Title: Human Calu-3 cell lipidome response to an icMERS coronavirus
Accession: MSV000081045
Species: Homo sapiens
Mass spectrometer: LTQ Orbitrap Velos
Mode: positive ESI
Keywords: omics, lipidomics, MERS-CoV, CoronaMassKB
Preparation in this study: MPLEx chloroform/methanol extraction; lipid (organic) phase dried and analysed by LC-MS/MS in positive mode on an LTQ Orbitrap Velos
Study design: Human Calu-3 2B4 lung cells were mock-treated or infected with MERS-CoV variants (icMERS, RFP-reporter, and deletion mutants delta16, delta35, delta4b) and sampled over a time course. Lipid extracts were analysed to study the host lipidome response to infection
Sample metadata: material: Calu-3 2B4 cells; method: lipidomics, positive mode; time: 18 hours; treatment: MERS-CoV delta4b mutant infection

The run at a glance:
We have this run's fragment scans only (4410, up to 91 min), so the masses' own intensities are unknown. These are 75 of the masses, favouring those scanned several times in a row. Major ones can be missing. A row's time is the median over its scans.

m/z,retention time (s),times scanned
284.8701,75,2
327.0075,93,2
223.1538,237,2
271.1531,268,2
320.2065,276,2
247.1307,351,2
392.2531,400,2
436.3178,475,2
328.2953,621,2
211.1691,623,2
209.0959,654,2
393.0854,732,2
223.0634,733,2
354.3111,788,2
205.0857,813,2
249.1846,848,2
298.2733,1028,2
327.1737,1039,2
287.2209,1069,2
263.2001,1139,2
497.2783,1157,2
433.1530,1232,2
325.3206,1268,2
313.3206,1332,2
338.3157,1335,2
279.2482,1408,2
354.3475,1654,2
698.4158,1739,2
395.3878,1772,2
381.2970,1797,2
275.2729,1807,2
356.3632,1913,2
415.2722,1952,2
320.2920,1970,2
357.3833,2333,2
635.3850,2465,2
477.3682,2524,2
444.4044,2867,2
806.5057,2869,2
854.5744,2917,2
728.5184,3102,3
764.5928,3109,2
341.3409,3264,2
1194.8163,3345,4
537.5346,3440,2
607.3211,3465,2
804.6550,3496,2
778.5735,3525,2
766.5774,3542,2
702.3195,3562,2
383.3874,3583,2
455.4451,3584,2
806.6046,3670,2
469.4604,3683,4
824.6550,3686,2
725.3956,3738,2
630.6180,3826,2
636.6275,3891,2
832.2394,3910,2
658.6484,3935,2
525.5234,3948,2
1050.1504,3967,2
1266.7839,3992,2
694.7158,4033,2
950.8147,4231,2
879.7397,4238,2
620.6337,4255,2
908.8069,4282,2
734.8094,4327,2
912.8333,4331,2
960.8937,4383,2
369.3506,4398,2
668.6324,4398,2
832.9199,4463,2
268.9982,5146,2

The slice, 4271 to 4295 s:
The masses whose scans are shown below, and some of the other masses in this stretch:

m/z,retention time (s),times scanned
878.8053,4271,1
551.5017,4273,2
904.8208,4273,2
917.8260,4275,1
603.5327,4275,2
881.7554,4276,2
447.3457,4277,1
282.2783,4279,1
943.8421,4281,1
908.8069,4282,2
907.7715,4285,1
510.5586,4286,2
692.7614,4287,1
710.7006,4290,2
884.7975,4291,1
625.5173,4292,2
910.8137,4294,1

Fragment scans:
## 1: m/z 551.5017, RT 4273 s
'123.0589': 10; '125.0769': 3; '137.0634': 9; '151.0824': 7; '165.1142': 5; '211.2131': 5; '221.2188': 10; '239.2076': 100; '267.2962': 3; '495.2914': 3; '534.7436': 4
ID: Composition C35H67O4+; not identified further. A better scan would help confirm this.

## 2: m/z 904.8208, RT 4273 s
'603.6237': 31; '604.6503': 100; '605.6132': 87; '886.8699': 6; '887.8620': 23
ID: Ion formula probably C57H108NO6+. The selected precursor is its M+2 isotope peak.

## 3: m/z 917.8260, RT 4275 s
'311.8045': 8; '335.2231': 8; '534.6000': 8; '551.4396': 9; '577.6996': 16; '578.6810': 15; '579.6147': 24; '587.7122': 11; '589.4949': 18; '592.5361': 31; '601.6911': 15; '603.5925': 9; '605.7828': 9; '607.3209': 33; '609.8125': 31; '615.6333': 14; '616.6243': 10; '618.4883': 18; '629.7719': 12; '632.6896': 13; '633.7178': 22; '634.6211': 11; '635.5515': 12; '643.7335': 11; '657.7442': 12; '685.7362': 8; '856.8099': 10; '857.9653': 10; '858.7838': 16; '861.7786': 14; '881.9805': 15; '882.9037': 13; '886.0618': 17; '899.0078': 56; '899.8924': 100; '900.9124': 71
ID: Ion formula probably C57H109N2O6+. A better scan would help confirm this.

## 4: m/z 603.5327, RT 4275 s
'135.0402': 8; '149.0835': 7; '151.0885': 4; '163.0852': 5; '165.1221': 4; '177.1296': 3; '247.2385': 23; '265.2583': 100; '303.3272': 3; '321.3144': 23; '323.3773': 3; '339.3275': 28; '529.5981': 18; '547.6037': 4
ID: Composition C39H71O4+; not identified further. A better scan would help confirm this. Some main peaks are unassigned, so the spectrum may be mixed.

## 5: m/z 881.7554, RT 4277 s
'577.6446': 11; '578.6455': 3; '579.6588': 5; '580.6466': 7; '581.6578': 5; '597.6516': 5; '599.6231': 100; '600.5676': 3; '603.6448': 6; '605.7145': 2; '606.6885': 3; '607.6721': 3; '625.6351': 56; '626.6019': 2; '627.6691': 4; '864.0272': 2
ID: Composition C55H102NaO6+; not identified further. A better scan would help confirm this.

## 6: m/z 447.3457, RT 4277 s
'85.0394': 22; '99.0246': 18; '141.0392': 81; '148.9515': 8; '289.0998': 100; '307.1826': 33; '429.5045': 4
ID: Ion formula probably C28H47O4+. A better scan would help confirm this. Some main peaks are unassigned, so the spectrum may be mixed.

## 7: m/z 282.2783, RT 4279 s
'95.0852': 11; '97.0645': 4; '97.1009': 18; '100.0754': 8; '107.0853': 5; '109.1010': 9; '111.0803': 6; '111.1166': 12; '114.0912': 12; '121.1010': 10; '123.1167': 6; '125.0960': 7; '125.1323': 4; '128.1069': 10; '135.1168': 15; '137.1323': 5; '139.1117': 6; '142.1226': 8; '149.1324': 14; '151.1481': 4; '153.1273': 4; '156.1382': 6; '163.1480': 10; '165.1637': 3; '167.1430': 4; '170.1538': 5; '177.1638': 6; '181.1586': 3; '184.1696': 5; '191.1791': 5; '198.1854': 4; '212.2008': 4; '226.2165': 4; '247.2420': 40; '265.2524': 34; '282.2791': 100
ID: Tentatively the lipid FA 18:1 amide (C18H35NO, [M+H]+).
Peak assignments:
  282.2791: C18H36NO+ (precursor)
  265.2524: C18H33O+ (NH3 lost)
  247.2420: C18H31+ (H2O + NH3 lost)
  226.2165: C14H28NO+ (C4H8 lost)
  212.2008: C13H26NO+ (C5H10 lost)
  198.1854: C12H24NO+ (C6H12 lost)
  184.1696: C11H22NO+ (C7H14 lost)
  181.1586: C12H21O+
  170.1538: C10H20NO+
  167.1430: C11H19O+
  165.1637: C12H21+
  156.1382: C9H18NO+
  153.1273: C10H17O+
  151.1481: C11H19+
  149.1324: C11H17+
  142.1226: C8H16NO+
  139.1117: C9H15O+
  137.1323: C10H17+
  135.1168: C10H15+
  128.1069: C7H14NO+
  125.1323: C9H17+
  125.0960: C8H13O+
  123.1167: C9H15+
  121.1010: C9H13+
  114.0912: C6H12NO+
  111.1166: C8H15+
  111.0803: C7H11O+
  109.1010: C8H13+
  107.0853: C8H11+
  100.0754: C5H10NO+
  97.1009: C7H13+
  97.0645: C6H9O+
  95.0852: C7H11+

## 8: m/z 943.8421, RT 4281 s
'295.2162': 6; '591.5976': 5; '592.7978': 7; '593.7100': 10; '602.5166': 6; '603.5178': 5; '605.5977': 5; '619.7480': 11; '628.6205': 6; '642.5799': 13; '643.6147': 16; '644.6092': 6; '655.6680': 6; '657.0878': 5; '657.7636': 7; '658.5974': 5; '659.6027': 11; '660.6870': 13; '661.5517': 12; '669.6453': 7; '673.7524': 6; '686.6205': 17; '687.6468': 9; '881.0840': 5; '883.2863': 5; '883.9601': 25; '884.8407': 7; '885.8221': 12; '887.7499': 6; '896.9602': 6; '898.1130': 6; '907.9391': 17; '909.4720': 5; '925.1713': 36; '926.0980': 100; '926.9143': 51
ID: Ion formula probably C59H111N2O6+. This ion alone may not settle the call.

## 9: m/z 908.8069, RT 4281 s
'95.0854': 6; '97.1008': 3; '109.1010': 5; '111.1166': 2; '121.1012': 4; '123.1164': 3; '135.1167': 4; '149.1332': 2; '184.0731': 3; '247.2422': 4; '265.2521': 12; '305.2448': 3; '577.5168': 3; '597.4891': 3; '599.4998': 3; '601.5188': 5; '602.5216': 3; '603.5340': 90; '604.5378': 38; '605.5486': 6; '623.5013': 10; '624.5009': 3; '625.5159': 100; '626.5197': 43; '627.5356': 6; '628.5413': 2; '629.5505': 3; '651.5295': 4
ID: Ion formula probably C59H106NO5+. This ion alone may not settle the call.

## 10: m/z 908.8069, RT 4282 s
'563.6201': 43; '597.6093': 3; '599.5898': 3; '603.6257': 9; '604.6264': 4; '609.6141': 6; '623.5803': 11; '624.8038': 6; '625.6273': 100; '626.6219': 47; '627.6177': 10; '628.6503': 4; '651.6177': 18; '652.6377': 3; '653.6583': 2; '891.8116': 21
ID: Ion formula probably C59H106NO5+. This ion alone may not settle the call.
Peak assignments:
  626.6219: C43H80NO+
  625.6273: C44H81O+

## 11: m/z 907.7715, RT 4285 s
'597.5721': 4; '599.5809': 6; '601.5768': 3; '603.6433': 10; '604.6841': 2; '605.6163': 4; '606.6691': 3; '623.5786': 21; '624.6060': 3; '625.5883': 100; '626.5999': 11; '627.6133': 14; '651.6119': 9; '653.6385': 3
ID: Ion formula probably C57H104NaO6+.
Peak assignments:
  626.5999: C43H78O2+•
  625.5883: C41H78NaO2+
  603.6433: C42H83O+

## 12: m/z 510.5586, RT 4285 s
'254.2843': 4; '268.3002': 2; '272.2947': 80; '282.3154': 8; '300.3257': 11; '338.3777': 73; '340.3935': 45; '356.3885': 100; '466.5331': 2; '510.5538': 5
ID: Likely formula C34H72NO ([M]+, ion C34H72NO+).
Peak assignments:
  356.3885: C23H50NO+
  340.3935: C23H50N+
  338.3777: C23H48N+
  300.3257: C19H42NO+
  282.3154: C19H40N+
  272.2947: C17H38NO+
  254.2843: C17H36N+
Structure candidates for C34H72NO [M]+, most likely first:
  CCCCCCCCCCCCCCCCC[N+](CCO)(CCCC)CCCCCCCCCCC (in silico) (0.14)
  other (0.86)

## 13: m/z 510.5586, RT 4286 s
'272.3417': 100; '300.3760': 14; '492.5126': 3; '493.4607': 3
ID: Composition C34H72NO+; not identified further. A better scan would help confirm this. Some main peaks are unassigned, so the spectrum may be mixed.

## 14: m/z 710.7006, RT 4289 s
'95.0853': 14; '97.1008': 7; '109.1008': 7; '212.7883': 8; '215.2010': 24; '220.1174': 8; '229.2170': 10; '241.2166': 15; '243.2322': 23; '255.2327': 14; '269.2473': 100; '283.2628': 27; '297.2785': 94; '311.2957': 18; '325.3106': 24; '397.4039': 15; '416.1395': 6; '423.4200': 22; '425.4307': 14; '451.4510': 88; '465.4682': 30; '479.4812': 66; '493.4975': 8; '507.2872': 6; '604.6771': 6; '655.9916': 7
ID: Likely formula C45H88O4 ([M+NH4]+, ion C45H92NO4+).
Peak assignments:
  604.6771: C42H86N+
  493.4975: C33H65O2+
  479.4812: C32H63O2+
  465.4682: C31H61O2+
  451.4510: C30H59O2+
  423.4200: C28H55O2+
  397.4039: C26H53O2+
  325.3106: C21H41O2+
  297.2785: C19H37O2+
  283.2628: C18H35O2+
  269.2473: C17H33O2+
  255.2327: C16H31O2+
  243.2322: C15H31O2+
  241.2166: C15H29O2+
  229.2170: C14H29O2+
  215.2010: C13H27O2+
  109.1008: C8H13+
  97.1008: C7H13+
  95.0853: C7H11+

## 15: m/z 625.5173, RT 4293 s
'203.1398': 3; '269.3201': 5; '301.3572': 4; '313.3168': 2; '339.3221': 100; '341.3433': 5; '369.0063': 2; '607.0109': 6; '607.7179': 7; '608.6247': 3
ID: Composition C41H69O4+; not identified further. A better scan would help confirm this. Some main peaks are unassigned, so the spectrum may be mixed.

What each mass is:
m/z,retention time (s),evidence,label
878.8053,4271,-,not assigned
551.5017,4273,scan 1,probably C35H67O4+
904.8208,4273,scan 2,perhaps an isotope peak of C57H108NO6+
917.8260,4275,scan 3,tentatively C57H109N2O6+
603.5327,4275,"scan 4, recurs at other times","probably C39H71O4+ (the spectrum may be mixed) (perhaps background, or a peak's tail)"
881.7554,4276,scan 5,probably C55H102NaO6+
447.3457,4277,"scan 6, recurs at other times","tentatively C28H47O4+ (the spectrum may be mixed) (perhaps background, or a peak's tail)"
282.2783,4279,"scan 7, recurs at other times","tentatively FA 18:1 amide, C18H35NO [M+H]+, usually a lab contaminant (perhaps background, or a peak's tail)"
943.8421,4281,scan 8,tentatively C59H111N2O6+
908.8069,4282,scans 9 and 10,tentatively C59H106NO5+
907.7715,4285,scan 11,tentatively C57H104NaO6+
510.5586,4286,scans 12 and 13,probably C34H72NO [M]+
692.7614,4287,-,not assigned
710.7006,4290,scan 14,probably C45H88O4 [M+NH4]+
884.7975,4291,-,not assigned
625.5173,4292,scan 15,probably C41H69O4+ (the spectrum may be mixed)
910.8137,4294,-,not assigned